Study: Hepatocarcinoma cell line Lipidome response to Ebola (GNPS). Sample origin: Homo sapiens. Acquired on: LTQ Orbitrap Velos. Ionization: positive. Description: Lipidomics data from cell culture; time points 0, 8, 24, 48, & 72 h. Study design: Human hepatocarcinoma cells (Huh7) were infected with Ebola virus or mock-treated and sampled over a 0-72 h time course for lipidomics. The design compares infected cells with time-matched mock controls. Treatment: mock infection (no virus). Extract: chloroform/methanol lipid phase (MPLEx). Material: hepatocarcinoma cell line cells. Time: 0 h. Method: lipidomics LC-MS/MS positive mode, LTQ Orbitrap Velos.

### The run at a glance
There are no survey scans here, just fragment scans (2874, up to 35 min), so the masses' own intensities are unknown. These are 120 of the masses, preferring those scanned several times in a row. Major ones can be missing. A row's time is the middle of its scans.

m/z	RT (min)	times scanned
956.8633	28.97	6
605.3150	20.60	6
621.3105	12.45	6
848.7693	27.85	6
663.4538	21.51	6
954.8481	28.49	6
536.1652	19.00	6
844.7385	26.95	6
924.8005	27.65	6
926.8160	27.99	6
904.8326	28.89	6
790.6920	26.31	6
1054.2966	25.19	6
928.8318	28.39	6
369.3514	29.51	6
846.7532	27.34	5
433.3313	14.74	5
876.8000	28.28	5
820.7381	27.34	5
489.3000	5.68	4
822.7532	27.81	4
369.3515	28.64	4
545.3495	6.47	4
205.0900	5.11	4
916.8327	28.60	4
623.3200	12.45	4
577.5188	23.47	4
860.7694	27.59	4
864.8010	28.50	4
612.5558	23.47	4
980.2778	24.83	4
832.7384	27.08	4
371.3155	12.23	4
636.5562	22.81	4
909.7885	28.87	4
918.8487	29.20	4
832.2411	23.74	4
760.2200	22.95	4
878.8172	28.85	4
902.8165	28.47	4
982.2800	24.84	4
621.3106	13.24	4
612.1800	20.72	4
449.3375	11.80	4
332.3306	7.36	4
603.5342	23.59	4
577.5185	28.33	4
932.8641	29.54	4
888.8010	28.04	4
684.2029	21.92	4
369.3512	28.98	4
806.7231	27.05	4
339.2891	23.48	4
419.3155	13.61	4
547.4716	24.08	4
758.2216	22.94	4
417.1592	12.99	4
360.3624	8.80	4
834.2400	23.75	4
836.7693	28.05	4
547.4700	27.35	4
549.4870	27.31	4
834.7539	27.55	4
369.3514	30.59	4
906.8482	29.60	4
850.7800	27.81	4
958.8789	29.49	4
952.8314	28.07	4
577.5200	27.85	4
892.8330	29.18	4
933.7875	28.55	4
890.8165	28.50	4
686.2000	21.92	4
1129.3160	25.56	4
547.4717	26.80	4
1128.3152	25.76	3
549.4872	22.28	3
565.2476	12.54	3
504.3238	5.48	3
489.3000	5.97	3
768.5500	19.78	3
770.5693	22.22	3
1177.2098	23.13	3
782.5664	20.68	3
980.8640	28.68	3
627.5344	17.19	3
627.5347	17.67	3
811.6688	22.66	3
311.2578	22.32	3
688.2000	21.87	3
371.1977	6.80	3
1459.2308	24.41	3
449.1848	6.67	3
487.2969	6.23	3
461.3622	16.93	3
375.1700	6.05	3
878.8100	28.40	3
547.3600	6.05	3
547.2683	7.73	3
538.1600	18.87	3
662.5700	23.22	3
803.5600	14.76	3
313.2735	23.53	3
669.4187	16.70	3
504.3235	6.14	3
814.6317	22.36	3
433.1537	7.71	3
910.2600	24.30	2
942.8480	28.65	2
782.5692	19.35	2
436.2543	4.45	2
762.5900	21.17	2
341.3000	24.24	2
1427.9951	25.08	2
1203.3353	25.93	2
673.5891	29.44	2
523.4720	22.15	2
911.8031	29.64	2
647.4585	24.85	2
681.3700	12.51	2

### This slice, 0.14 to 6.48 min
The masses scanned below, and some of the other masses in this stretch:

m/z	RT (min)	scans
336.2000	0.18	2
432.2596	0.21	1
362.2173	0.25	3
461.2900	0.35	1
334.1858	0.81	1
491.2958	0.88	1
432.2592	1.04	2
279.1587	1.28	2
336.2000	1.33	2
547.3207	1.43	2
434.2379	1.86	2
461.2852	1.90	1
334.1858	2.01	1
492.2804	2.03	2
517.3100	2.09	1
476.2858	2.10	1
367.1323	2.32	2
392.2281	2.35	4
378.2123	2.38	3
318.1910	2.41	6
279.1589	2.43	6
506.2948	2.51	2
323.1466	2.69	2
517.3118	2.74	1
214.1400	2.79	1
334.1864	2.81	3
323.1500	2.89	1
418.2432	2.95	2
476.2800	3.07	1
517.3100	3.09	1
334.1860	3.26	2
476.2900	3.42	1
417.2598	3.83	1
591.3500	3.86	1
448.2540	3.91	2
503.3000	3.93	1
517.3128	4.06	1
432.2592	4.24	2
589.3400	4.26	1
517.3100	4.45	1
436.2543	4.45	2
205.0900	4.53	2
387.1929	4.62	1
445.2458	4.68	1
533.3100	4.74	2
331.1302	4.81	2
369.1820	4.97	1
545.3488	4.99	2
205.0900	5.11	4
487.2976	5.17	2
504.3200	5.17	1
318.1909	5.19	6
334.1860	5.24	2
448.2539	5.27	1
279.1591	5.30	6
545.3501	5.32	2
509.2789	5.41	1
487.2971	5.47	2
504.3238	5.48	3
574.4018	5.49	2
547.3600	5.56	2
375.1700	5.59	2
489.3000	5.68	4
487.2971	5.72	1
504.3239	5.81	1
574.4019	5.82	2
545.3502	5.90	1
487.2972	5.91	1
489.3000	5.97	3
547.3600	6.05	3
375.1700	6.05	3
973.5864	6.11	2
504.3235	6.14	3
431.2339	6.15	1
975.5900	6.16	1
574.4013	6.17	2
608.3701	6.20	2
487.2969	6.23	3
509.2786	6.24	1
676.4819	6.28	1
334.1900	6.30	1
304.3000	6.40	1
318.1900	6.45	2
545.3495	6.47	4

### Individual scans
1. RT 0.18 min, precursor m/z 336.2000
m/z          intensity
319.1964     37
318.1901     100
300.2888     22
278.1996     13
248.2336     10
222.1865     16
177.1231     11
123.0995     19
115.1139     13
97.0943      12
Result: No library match. Formula: undetermined. Precursor loses H2O to 318.1901.

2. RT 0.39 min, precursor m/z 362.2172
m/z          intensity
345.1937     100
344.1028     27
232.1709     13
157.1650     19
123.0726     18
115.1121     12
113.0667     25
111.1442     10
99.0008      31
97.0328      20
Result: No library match. Formula: undetermined. Fragments with one fitting formula: 115.1121 C7H15O+.

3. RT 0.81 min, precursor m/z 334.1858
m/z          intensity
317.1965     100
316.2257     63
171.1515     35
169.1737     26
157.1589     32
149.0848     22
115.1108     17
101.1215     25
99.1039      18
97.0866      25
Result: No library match. Formula: undetermined. Fragments with one fitting formula: 157.1589 C10H21O+.

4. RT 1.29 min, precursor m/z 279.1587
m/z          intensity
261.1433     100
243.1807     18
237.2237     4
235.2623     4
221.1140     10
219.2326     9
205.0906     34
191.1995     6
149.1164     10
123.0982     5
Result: Tentative composition C16H23O4+. Much of the strong signal is not assigned to this ion.

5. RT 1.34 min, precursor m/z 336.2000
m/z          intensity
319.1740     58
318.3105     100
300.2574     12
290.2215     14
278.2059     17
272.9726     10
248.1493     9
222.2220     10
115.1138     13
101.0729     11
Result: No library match. Formula: undetermined. Precursor loses NH3 to 319.1740.

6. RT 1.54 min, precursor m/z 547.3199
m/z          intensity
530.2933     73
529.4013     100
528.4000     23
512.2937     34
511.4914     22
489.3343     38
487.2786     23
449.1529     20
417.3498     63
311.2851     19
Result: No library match. Formula: undetermined. Precursor loses NH3 to 530.2933.

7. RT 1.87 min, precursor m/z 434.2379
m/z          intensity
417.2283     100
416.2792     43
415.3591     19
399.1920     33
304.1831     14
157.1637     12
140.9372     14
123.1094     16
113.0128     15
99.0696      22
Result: Tentative composition C20H36NO9+. A better scan would help confirm this. Much of the strong signal is not assigned to this ion.

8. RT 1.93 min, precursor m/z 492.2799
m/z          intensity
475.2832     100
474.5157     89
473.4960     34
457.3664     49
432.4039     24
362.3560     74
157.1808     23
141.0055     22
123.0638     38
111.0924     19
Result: The ion is C23H42NO10+. A better scan would help confirm this. Much of the strong signal is not assigned to this ion.

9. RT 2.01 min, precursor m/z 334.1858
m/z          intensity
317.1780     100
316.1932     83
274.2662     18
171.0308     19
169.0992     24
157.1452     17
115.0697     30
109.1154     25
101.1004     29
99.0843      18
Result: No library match. Formula: undetermined. Fragments with one fitting formula: 157.1452 C7H17N4+.

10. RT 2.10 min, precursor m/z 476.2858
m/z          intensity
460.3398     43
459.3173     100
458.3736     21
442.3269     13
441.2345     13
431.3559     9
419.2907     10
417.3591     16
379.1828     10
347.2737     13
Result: Tentative composition C23H42NO9+. A better scan would help confirm this. Much of the strong signal is not assigned to this ion.

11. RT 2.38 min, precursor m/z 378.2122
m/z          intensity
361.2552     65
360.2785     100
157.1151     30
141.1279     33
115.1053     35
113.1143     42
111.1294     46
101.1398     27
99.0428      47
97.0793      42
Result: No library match. Formula: undetermined. Fragments with one fitting formula: 141.1279 C9H17O+.

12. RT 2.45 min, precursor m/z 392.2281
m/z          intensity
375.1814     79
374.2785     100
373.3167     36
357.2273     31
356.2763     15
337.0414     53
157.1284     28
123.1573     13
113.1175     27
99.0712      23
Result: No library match. Formula: undetermined.

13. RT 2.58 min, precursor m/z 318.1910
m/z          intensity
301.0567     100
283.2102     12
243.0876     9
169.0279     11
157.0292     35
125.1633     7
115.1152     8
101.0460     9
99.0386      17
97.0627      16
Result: The ion is C15H28NO6+. A better scan would help confirm this. Much of the strong signal is not assigned to this ion.

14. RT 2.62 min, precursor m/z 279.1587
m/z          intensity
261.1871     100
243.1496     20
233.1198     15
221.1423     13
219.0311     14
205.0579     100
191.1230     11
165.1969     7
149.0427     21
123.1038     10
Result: The ion is C16H23O4+. A better scan would help confirm this. Much of the strong signal is not assigned to this ion.

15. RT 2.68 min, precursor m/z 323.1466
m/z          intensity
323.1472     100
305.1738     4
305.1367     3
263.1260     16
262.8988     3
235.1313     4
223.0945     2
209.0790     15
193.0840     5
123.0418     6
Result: Likely formula C15H24O6 ([M+Na]+, ion C15H24NaO6+).
Annotated peaks:
  123.0418: C5H8NaO2+
  193.0840: C9H14NaO3+ (C6H10O3 lost)
  209.0790: C9H14NaO4+ (C6H10O2 lost)
  223.0945: C10H16NaO4+ (C5H8O2 lost)
  235.1313: C12H20NaO3+ (C3H4O3 lost)
  263.1260: C13H20NaO4+ (C2H4O2 lost)
  305.1367: C15H22NaO5+ (H2O lost)
  323.1472: C15H24NaO6+ (precursor)

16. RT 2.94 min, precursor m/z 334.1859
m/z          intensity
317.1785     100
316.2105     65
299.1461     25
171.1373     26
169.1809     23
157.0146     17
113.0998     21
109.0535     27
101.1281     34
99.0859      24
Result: Tentative composition C15H28NO7+. A better scan would help confirm this. Much of the strong signal is not assigned to this ion.

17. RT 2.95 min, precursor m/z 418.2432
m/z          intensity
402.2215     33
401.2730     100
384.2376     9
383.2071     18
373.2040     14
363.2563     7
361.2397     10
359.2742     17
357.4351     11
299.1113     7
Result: Tentative composition C20H36NO8+. A better scan would help confirm this. Much of the strong signal is not assigned to this ion.

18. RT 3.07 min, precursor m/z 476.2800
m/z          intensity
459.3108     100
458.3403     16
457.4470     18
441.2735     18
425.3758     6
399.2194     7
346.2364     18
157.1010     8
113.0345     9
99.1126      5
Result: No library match. Formula: undetermined. Fragments with one fitting formula: 157.1010 C12H13+, 113.0345 C4H5N2O2+.

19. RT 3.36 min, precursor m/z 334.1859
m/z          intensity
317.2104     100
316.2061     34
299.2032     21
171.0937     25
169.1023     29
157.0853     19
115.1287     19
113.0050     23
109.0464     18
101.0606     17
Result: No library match. Formula: undetermined.

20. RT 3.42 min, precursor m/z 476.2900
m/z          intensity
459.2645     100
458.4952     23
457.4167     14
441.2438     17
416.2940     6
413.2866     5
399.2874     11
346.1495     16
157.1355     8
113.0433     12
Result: Tentative composition C29H38N3O3+.
Annotated peaks:
  459.2645: C29H35N2O3+ (NH3 lost)

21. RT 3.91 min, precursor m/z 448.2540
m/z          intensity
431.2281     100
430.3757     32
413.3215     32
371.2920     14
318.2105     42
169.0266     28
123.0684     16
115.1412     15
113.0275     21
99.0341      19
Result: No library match. Formula: undetermined. Precursor loses NH3 to 431.2281.

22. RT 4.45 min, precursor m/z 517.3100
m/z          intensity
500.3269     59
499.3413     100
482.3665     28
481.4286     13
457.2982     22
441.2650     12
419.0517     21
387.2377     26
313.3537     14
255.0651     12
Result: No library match. Formula: undetermined.

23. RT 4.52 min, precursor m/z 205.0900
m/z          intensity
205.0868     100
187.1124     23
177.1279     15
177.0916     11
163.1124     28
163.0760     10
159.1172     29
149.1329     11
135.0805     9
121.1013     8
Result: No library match. Formula: undetermined.

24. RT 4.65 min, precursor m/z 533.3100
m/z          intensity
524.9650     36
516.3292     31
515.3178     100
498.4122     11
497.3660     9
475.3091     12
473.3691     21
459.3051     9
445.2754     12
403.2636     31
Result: Tentative composition C30H45O8+. Much of the strong signal is not assigned to this ion.

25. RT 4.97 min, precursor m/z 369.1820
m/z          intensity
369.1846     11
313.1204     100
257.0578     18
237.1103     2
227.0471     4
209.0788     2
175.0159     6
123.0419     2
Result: Tentative composition C21H25N2O4+. A better scan would help confirm this.

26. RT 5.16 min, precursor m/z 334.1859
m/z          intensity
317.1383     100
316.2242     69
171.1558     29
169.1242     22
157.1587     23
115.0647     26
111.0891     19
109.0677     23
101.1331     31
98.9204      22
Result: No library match. Formula: undetermined. Fragments with one fitting formula: 157.1587 C10H21O+, 101.1331 C7H17+.

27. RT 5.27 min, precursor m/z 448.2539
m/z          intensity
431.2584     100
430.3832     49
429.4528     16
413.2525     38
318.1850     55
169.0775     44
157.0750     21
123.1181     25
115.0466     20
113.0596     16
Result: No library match. Formula: undetermined. Fragments with one fitting formula: 113.0596 C6H9O2+.

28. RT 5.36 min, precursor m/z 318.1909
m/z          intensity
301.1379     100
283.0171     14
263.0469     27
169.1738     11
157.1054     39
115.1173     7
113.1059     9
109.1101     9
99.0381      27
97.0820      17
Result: The ion is C15H28NO6+. A better scan would help confirm this. Much of the strong signal is not assigned to this ion.

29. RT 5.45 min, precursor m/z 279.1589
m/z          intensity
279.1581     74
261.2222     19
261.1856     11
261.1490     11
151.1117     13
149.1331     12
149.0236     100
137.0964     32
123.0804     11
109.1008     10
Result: Likely formula C16H22O4 ([M+H]+, ion C16H23O4+).
Annotated peaks:
  109.1008: C8H13+ (C8H10O4 lost)
  123.0804: C8H11O+ (C8H12O3 lost)
  137.0964: C9H13O+ (C7H10O3 lost)
  149.0236: C8H5O3+ (C8H18O lost)
  149.1331: C11H17+ (C5H6O4 lost)
  151.1117: C10H15O+ (C6H8O3 lost)
  261.1490: C16H21O3+ (H2O lost)
  279.1581: C16H23O4+ (precursor)

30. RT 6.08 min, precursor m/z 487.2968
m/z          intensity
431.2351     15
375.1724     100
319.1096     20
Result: [M+H]+ of C29H43O4P; best candidate, uncertain: CC(C)(C)c1cc2c(c(C(C)(C)C)c1)OP(=O)(O)Oc1c(cc(C(C)(C)C)cc1C(C)(C)C)C2. Likely class: Organic phosphoric acids and derivatives.
Annotated peaks:
  319.1096: C17H20O4P+ (C12H24 lost)
  375.1724: C21H28O4P+ (C8H16 lost)
  431.2351: C25H36O4P+ (C4H8 lost)
Ranked candidates for C29H43O4P [M+H]+:
  CC(C)(C)c1cc2c(c(C(C)(C)C)c1)OP(=O)(O)Oc1c(cc(C(C)(C)C)cc1C(C)(C)C)C2 (54%)
  CC(C)(C)c1ccc2c(C(C)(C)C)c1Cc1c(C(C)(C)C)ccc(c1C(C)(C)C)OP(=O)(O)O2 (4%)
  COP1(=O)Oc2c(cc(C(C)(C)C)cc2C(C)(C)C)-c2cc(C(C)(C)C)cc(C(C)(C)C)c2O1 (4%)
  CC(C)(C)c1cc2c(c(C(C)(C)C)c1)Cc1c(cc(C(C)(C)C)cc1C(C)(C)C)OP(=O)(O)O2 (4%)
  something else (34%)

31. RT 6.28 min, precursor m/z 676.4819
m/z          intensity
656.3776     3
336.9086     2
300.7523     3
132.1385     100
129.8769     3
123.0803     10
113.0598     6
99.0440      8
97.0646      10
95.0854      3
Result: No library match. Formula candidates: C36H70NO8S+, score 0.59. If right, neutral C36H69NO8S, [M+H]+. If C36H70NO8S+: fragment formulas: 132.1385 C7H18NO+, 123.0803 C8H11O+, 113.0598 C6H9O2+, 99.0440 C5H7O2+, 97.0646 C6H9O+.

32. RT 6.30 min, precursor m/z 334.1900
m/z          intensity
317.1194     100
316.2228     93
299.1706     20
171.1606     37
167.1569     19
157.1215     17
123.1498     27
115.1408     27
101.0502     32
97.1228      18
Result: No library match. Formula: undetermined. Fragments with one fitting formula: 171.1606 C8H19N4+.

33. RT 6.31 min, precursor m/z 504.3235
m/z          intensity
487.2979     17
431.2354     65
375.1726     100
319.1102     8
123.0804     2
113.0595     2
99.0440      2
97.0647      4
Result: Tentative composition C29H47NO4P+.
Annotated peaks:
  97.0647: C6H9O+
  319.1102: C17H20O4P+ (C12H27N lost)
  375.1726: C21H28O4P+ (C8H19N lost)
  431.2354: C25H36O4P+ (C4H11N lost)
  487.2979: C29H44O4P+ (NH3 lost)
Ranked candidates for C29H43O4P [M+NH4]+:
  CC(C)(C)c1cc2c(c(C(C)(C)C)c1)OP(=O)(O)Oc1c(cc(C(C)(C)C)cc1C(C)(C)C)C2 (47%)
  something else (53%)

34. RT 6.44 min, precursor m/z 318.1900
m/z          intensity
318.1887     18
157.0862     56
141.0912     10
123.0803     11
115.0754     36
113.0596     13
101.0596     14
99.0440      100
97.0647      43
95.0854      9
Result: Likely formula C15H24O6 ([M+NH4]+, ion C15H28NO6+).
Annotated peaks:
  95.0854: C7H11+
  97.0647: C6H9O+
  99.0440: C5H7O2+
  101.0596: C5H9O2+
  113.0596: C6H9O2+
  115.0754: C6H11O2+
  123.0803: C8H11O+ (C7H17NO5 lost)
  141.0912: C8H13O2+ (C7H15NO4 lost)
  157.0862: C8H13O3+ (C7H15NO3 lost)
  318.1887: C15H28NO6+ (precursor)
Ranked candidates for C15H24O6 [M+NH4]+:
  CC=COC1C(C2COC(C)(C)O2)OC2OC(C)(C)OC21 (11%)
  something else (89%)

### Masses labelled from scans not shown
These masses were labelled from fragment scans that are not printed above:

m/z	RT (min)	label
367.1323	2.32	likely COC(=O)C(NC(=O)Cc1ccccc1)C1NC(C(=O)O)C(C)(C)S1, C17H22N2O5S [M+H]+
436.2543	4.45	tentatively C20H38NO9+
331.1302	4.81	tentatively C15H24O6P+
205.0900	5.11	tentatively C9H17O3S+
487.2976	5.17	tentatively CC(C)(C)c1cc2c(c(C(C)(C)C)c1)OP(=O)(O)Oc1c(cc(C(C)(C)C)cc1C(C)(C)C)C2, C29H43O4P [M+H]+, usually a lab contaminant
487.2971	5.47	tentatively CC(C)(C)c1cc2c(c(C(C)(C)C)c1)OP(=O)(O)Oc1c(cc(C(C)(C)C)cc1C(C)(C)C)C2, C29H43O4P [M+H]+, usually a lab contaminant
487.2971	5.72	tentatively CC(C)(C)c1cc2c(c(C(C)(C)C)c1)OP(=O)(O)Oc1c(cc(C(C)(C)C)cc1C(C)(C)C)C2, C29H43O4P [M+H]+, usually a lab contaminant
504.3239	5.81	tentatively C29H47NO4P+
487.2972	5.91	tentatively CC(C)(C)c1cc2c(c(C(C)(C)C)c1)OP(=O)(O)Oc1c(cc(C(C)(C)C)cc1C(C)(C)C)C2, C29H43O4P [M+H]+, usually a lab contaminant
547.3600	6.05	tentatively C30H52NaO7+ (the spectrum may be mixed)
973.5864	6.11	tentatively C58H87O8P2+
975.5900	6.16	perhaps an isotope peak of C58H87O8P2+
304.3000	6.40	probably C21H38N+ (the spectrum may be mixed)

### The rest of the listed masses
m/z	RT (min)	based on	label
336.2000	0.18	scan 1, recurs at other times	unknown (perhaps background, or a peak's tail)
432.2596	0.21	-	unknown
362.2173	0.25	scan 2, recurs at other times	unknown (perhaps background, or a peak's tail)
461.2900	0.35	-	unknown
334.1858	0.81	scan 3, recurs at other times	unknown (perhaps background, or a peak's tail)
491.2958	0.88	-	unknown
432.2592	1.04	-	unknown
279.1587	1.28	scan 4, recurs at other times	tentatively C16H23O4+ (the spectrum may be mixed) (perhaps background, or a peak's tail)
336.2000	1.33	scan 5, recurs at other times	unknown (perhaps background, or a peak's tail)
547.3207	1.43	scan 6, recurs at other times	unknown (perhaps background, or a peak's tail)
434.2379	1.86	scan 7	tentatively C20H36NO9+ (the spectrum may be mixed)
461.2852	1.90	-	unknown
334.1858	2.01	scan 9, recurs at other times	unknown (perhaps background, or a peak's tail)
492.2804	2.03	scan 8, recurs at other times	probably C23H42NO10+ (the spectrum may be mixed) (perhaps background, or a peak's tail)
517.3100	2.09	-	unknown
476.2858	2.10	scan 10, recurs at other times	tentatively C23H42NO9+ (the spectrum may be mixed) (perhaps background, or a peak's tail)
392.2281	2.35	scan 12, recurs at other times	unknown (perhaps background, or a peak's tail)
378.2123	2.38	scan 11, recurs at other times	unknown (perhaps background, or a peak's tail)
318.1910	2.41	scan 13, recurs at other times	probably C15H28NO6+ (the spectrum may be mixed) (perhaps background, or a peak's tail)
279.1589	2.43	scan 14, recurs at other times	probably C16H23O4+ (the spectrum may be mixed) (perhaps background, or a peak's tail)
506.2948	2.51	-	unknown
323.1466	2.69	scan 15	probably C15H24O6 [M+Na]+
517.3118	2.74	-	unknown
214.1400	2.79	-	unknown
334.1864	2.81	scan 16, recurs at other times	tentatively C15H28NO7+ (the spectrum may be mixed) (perhaps background, or a peak's tail)
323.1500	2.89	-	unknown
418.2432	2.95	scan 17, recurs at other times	tentatively C20H36NO8+ (the spectrum may be mixed) (perhaps background, or a peak's tail)
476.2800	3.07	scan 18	unknown
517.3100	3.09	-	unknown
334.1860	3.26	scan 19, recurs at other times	unknown (perhaps background, or a peak's tail)
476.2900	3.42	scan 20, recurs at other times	tentatively C29H38N3O3+ (perhaps background, or a peak's tail)
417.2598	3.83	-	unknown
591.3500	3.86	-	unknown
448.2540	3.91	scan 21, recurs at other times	unknown (perhaps background, or a peak's tail)
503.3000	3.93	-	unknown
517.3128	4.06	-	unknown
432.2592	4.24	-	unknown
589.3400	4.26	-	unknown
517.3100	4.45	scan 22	unknown
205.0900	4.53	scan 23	unknown
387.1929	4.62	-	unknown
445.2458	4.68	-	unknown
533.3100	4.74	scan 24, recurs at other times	tentatively C30H45O8+ (the spectrum may be mixed) (perhaps background, or a peak's tail)
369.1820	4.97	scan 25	tentatively C21H25N2O4+
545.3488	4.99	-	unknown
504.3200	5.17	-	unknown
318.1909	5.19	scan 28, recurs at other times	probably C15H28NO6+ (the spectrum may be mixed) (perhaps background, or a peak's tail)
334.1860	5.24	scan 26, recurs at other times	unknown (perhaps background, or a peak's tail)
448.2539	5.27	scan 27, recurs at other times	unknown (perhaps background, or a peak's tail)
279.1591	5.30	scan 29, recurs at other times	probably C16H22O4 [M+H]+ (perhaps background, or a peak's tail)
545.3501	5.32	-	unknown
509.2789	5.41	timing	probably [M+Na]+ of the molecule that gives 487.2971 (C29H43O4P), usually a lab contaminant
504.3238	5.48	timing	probably [M+NH4]+ of the molecule that gives 487.2971 (C29H43O4P), usually a lab contaminant
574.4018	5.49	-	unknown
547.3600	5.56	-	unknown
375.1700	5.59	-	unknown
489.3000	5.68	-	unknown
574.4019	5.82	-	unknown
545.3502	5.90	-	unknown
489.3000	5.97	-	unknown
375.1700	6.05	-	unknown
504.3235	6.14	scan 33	tentatively C29H47NO4P+
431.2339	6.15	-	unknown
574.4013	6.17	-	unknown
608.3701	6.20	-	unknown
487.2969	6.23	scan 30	tentatively CC(C)(C)c1cc2c(c(C(C)(C)C)c1)OP(=O)(O)Oc1c(cc(C(C)(C)C)cc1C(C)(C)C)C2, C29H43O4P [M+H]+, usually a lab contaminant
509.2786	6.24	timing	probably [M+Na]+ of the molecule that gives 487.2969 (C29H43O4P), usually a lab contaminant
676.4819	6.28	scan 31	unknown
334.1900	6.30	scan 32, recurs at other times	unknown (perhaps background, or a peak's tail)
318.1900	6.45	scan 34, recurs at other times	probably C15H24O6 [M+NH4]+ (perhaps background, or a peak's tail)
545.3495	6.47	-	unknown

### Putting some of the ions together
- At 5.47 min, 3 masses probably come from one molecule, tentatively CC(C)(C)c1cc2c(c(C(C)(C)C)c1)OP(=O)(O)Oc1c(cc(C(C)(C)C)cc1C(C)(C)C)C2 (C29H43O4P), usually a lab contaminant: 487.2971 [M+H]+, 509.2789 [M+Na]+ and 504.3238 [M+NH4]+.
- At 6.23 min, 2 masses probably come from one molecule, tentatively CC(C)(C)c1cc2c(c(C(C)(C)C)c1)OP(=O)(O)Oc1c(cc(C(C)(C)C)cc1C(C)(C)C)C2 (C29H43O4P), usually a lab contaminant: 487.2969 [M+H]+ and 509.2786 [M+Na]+.